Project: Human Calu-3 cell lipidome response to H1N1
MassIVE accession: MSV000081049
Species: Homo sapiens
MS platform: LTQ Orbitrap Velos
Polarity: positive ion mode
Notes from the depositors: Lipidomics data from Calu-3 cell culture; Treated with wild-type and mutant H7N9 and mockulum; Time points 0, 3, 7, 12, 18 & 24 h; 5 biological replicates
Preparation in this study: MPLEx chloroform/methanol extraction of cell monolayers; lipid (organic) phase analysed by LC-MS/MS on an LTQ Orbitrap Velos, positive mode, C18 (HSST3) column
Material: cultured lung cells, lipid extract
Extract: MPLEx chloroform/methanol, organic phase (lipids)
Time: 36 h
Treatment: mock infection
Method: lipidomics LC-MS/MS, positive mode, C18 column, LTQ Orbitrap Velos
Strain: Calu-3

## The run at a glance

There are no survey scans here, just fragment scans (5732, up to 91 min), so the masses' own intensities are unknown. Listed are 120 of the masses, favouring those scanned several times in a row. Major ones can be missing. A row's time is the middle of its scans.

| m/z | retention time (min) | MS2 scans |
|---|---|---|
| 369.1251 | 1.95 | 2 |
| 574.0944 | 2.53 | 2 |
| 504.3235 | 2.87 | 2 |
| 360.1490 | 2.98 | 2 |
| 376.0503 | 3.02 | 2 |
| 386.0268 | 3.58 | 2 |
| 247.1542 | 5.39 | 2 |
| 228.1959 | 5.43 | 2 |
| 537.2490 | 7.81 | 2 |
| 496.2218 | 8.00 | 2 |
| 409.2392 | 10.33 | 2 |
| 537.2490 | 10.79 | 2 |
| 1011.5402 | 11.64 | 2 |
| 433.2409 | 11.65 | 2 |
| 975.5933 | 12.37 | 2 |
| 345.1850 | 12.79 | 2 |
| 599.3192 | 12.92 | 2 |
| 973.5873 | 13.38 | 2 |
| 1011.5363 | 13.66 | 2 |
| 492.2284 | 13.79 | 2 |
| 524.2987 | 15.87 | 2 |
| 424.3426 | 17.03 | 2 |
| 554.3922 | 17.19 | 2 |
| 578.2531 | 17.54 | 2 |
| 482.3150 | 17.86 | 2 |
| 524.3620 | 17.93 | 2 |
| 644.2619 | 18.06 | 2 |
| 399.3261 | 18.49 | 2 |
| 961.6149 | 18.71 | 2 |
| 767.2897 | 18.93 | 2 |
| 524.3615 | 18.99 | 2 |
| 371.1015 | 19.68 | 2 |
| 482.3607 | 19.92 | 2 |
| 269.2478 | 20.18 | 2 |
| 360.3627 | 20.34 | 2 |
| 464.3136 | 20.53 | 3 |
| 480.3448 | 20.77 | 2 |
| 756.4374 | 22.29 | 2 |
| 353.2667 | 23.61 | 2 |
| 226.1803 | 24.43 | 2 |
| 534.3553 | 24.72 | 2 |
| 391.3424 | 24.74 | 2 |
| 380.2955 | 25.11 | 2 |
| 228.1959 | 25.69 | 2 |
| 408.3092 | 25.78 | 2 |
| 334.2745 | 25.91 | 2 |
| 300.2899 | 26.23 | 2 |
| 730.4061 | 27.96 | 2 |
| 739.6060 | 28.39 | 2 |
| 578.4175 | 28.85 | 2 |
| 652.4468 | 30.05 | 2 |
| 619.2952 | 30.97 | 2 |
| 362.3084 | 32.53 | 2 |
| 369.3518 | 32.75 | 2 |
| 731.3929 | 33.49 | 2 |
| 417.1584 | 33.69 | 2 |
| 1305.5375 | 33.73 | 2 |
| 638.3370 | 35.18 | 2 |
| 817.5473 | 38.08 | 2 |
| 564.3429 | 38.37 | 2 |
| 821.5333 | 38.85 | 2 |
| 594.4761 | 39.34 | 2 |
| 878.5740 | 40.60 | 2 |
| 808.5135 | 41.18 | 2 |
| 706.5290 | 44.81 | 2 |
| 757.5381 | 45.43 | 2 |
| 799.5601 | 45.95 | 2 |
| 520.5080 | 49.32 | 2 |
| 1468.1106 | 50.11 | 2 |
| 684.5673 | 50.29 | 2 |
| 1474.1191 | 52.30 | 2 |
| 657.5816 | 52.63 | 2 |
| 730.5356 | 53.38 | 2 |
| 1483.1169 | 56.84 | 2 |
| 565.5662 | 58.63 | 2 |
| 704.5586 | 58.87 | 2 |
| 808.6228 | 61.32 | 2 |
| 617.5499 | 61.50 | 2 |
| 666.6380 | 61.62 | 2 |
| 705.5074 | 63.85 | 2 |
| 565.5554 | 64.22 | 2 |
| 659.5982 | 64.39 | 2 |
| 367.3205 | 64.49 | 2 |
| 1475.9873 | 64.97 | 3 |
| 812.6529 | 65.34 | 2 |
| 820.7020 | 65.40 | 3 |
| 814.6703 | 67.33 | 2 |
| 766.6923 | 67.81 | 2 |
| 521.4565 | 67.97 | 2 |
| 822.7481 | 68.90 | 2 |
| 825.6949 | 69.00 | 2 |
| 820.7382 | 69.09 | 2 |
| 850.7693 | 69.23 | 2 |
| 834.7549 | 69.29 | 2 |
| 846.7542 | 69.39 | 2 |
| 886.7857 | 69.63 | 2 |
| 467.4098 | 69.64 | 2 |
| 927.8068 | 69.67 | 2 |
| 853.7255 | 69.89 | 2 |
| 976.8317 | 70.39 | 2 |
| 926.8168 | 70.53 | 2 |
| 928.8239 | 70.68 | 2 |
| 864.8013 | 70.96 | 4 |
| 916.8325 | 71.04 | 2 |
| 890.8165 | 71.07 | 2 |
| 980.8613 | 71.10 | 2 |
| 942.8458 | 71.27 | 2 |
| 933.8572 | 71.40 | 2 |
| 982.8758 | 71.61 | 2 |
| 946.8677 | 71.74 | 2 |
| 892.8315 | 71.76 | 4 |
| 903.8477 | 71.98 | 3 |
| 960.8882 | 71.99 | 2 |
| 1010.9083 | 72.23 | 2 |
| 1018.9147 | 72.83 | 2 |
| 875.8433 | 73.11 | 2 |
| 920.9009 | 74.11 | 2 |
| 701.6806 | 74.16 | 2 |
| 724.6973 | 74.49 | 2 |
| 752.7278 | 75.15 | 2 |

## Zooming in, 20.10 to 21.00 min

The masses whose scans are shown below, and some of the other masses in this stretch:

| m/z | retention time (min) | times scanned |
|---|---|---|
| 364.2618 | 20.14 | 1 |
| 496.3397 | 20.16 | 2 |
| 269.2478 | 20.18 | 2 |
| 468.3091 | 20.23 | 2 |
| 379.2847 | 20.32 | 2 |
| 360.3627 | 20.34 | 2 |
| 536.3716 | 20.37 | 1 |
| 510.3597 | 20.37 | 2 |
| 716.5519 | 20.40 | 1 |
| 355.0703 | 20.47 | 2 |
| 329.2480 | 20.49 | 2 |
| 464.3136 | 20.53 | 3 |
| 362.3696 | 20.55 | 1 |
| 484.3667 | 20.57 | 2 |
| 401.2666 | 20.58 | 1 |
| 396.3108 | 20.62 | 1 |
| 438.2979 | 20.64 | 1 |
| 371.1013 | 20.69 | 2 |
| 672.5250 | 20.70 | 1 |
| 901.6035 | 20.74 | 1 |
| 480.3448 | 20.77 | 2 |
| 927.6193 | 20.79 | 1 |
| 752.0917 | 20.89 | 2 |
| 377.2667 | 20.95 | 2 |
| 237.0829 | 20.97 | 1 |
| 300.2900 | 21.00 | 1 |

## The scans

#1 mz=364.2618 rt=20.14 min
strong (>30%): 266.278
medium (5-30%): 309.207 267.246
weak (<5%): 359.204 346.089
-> Ion formula probably C18H39NO4P+.

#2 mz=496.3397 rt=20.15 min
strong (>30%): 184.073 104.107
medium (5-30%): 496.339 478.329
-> [M+H]+ of LPC 16:0, C24H50NO7P (rule-based lipid annotation). The spectrum gives chain length, not branching or attachment site.
Assigned peaks:
  104.107 C5H14NO+
  184.073 C5H15NO4P+
  478.329 C24H49NO6P+ (loss of H2O)
  496.339 C24H51NO7P+ (precursor)

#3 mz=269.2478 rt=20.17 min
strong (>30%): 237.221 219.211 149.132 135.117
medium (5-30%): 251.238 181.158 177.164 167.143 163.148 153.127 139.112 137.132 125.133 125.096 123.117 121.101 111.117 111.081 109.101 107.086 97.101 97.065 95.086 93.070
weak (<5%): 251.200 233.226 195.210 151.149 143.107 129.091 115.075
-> A weak lead: FA 16:1 methyl ester, C17H32O2, [M+H]+. Estimated probability 0.55.
Assigned peaks:
  93.070 C7H9+
  95.086 C7H11+
  97.065 C6H9O+
  97.101 C7H13+
  107.086 C8H11+
  109.101 C8H13+
  111.081 C7H11O+
  111.117 C8H15+
  121.101 C9H13+
  123.117 C9H15+
  125.096 C8H13O+
  125.133 C9H17+
  129.091 C7H13O2+
  135.117 C10H15+
  137.132 C10H17+
  139.112 C9H15O+
  151.149 C11H19+
  153.127 C10H17O+
  167.143 C11H19O+
  181.158 C12H21O+ (loss of C5H12O)
  219.211 C16H27+
  237.221 C16H29O+ (loss of CH4O)
  251.238 C17H31O+ (loss of H2O)

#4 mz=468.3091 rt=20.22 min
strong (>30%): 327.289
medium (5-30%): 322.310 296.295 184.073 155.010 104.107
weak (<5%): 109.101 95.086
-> Ion formula C22H47NO7P+; adduct and structure open. Estimated probability 1.00. Likely class: Glycerophospholipids.
Assigned peaks:
  95.086 C7H11+
  104.107 C5H14NO+
  155.010 C3H8O5P+
  184.073 C5H15NO4P+
  296.295 C19H38NO+
  322.310 C21H40NO+
  327.289 C20H39O3+

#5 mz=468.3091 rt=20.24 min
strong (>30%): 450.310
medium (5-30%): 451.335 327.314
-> Ion formula probably C22H47NO7P+. Some main peaks are unassigned, so the spectrum may be mixed.

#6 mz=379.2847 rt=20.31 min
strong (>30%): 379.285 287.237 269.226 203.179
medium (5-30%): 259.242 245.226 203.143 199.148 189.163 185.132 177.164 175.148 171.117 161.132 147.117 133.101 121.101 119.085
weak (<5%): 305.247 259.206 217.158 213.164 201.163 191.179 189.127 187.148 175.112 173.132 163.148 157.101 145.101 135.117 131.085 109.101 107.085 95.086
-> Likely formula C23H38O4 ([M+H]+, ion C23H39O4+). Estimated probability 1.00. Likely class: Glycerolipids.
Assigned peaks:
  119.085 C9H11+
  121.101 C9H13+
  131.085 C10H11+
  133.101 C10H13+
  135.117 C10H15+
  147.117 C11H15+
  161.132 C12H17+
  163.148 C12H19+
  171.117 C13H15+
  173.132 C13H17+
  175.112 C12H15O+
  175.148 C13H19+
  177.164 C13H21+
  185.132 C14H17+
  187.148 C14H19+
  189.127 C13H17O+
  189.163 C14H21+
  191.179 C14H23+
  199.148 C15H19+
  201.163 C15H21+
  203.143 C14H19O+
  203.179 C15H23+
  245.226 C18H29+
  259.242 C19H31+
  269.226 C20H29+
  287.237 C20H31O+ (loss of C3H8O3)
  305.247 C20H33O2+ (loss of C3H6O2)
  379.285 C23H39O4+ (precursor)

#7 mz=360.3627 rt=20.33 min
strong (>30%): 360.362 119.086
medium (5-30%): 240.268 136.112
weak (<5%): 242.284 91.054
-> Ion formula C25H46N+; adduct and structure open. Estimated probability 1.00. Likely class: Benzene and substituted derivatives.
Assigned peaks:
  119.086 C9H11+
  136.112 C9H14N+
  240.268 C16H34N+
  242.284 C16H36N+
  360.362 C25H46N+ (precursor)

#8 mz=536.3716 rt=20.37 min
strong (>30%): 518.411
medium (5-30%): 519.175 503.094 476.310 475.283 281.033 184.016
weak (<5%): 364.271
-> Ion formula C27H55NO7P+; adduct and structure open. This scan alone may not settle the call. Some main peaks are unassigned, so the spectrum may be mixed.

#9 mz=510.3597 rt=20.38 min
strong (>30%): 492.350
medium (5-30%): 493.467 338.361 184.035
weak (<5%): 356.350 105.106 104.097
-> Neutral losses: H2O to 492.350. Tentative formulas, best first: C29H52NO4S+ 0.25. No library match.

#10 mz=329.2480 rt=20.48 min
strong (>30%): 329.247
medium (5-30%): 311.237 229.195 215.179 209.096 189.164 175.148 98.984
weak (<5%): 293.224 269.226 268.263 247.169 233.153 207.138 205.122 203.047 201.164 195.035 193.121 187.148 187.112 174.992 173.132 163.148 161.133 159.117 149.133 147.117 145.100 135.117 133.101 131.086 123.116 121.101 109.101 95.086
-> Ion formula C22H33O2+; adduct and structure open. Estimated probability 1.00.
Assigned peaks:
  95.086 C7H11+
  109.101 C8H13+
  121.101 C9H13+
  123.116 C9H15+
  131.086 C10H11+
  133.101 C10H13+
  135.117 C10H15+
  145.100 C11H13+
  147.117 C11H15+
  149.133 C11H17+
  159.117 C12H15+
  161.133 C12H17+
  163.148 C12H19+
  173.132 C13H17+
  175.148 C13H19+
  187.112 C13H15O+
  187.148 C14H19+
  189.164 C14H21+
  201.164 C15H21+
  205.122 C13H17O2+
  207.138 C13H19O2+
  215.179 C16H23+
  229.195 C17H25+
  233.153 C15H21O2+ (loss of C7H12)
  247.169 C16H23O2+ (loss of C6H10)
  269.226 C20H29+ (loss of C2H4O2)
  311.237 C22H31O+ (loss of H2O)
  329.247 C22H33O2+ (precursor)

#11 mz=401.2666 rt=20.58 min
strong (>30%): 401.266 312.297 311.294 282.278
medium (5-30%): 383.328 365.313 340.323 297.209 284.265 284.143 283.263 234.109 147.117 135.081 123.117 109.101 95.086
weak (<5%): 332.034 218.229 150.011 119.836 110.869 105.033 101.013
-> Ion formula C23H38NaO4+; adduct and structure open. Another ion of the same compound would help confirm this.

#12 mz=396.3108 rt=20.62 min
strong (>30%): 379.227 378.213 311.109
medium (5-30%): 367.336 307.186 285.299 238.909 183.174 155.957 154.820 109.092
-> Ion formula probably C23H42NO4+.

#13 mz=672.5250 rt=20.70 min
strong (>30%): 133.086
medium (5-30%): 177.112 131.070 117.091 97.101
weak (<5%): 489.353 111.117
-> Likely formula C34H70O11 ([M+NH4]+, ion C34H74NO11+). Estimated probability 0.95. Likely class: Organooxygen compounds.
Assigned peaks:
  97.101 C7H13+
  111.117 C8H15+
  117.091 C6H13O2+
  131.070 C6H11O3+
  133.086 C6H13O3+
  177.112 C8H17O4+
Ranked candidates for C34H70O11 [M+NH4]+:
  0.49 CCCCCCCCCCCCCCOCCOCCOCCOCCOCCOCCOCCOCCOCCOCCO
  0.51 none of these

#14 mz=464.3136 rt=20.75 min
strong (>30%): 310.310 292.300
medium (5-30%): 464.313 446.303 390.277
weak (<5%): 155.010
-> Lipid LPE O-18:2 (C23H46NO6P, [M+H]+); chains and positions are not fixed. Estimated probability 0.95.
Assigned peaks:
  155.010 C3H8O5P+
  292.300 C20H38N+
  310.310 C20H40NO+
  390.277 C20H41NO4P+ (loss of C3H6O2)
  446.303 C23H45NO5P+ (loss of H2O)
  464.313 C23H47NO6P+ (precursor)

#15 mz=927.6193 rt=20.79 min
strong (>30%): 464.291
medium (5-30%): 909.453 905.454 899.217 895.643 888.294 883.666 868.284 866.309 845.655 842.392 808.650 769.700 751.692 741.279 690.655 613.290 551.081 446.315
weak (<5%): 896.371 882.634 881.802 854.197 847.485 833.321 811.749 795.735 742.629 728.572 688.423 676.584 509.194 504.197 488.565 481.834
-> Probably LPE O-18:2, C23H46NO6P, as [2M+H]+. Another ion of the same compound would help confirm this. Estimated probability 0.79.
Assigned peaks:
  446.315 C20H50NO5P2+
  613.290 C27H51O11P2+

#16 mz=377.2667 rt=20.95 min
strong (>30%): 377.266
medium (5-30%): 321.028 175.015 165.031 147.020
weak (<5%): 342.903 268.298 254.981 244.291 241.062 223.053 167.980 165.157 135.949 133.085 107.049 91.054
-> Ion formula C21H38NaO4+; adduct and structure open. Another ion of the same compound would help confirm this.

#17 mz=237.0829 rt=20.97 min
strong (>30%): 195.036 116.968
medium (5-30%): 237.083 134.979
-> Reads as inorganic or metal-containing ion. Estimated probability 0.93.

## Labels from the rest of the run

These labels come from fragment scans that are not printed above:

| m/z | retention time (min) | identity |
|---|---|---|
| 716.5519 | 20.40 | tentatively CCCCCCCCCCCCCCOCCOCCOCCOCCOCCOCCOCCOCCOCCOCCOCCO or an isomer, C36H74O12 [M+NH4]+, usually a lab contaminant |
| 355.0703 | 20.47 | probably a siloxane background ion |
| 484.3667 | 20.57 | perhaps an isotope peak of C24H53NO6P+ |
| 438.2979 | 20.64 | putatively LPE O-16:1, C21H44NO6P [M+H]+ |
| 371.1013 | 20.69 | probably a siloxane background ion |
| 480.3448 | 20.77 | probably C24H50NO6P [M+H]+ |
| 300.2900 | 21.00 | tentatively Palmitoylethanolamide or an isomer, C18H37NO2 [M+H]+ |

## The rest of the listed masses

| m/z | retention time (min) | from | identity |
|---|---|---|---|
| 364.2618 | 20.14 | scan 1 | tentatively C18H39NO4P+ |
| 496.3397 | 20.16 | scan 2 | LPC 16:0, C24H50NO7P [M+H]+ |
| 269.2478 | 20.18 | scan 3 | tentatively FA 16:1 methyl ester, C17H32O2 [M+H]+ |
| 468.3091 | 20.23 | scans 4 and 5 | C22H47NO7P+ |
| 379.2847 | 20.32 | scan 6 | probably C23H38O4 [M+H]+ |
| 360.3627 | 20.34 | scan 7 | C25H46N+ |
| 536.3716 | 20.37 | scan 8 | probably C27H55NO7P+ (the spectrum may be mixed) |
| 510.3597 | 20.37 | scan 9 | unknown |
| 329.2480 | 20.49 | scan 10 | C22H33O2+ |
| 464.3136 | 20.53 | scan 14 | LPE O-18:2, C23H46NO6P [M+H]+ |
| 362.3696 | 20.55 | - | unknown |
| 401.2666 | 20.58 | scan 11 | probably C23H38NaO4+ |
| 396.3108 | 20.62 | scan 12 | tentatively C23H42NO4+ |
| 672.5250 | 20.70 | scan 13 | probably C34H70O11 [M+NH4]+ |
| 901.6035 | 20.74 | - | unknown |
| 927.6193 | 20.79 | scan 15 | likely LPE O-18:2, C23H46NO6P [2M+H]+ |
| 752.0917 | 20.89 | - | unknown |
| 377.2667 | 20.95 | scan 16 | probably C21H38NaO4+ |
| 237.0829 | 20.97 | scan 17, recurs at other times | probably an inorganic or metal-containing ion (perhaps background, or a peak's tail) |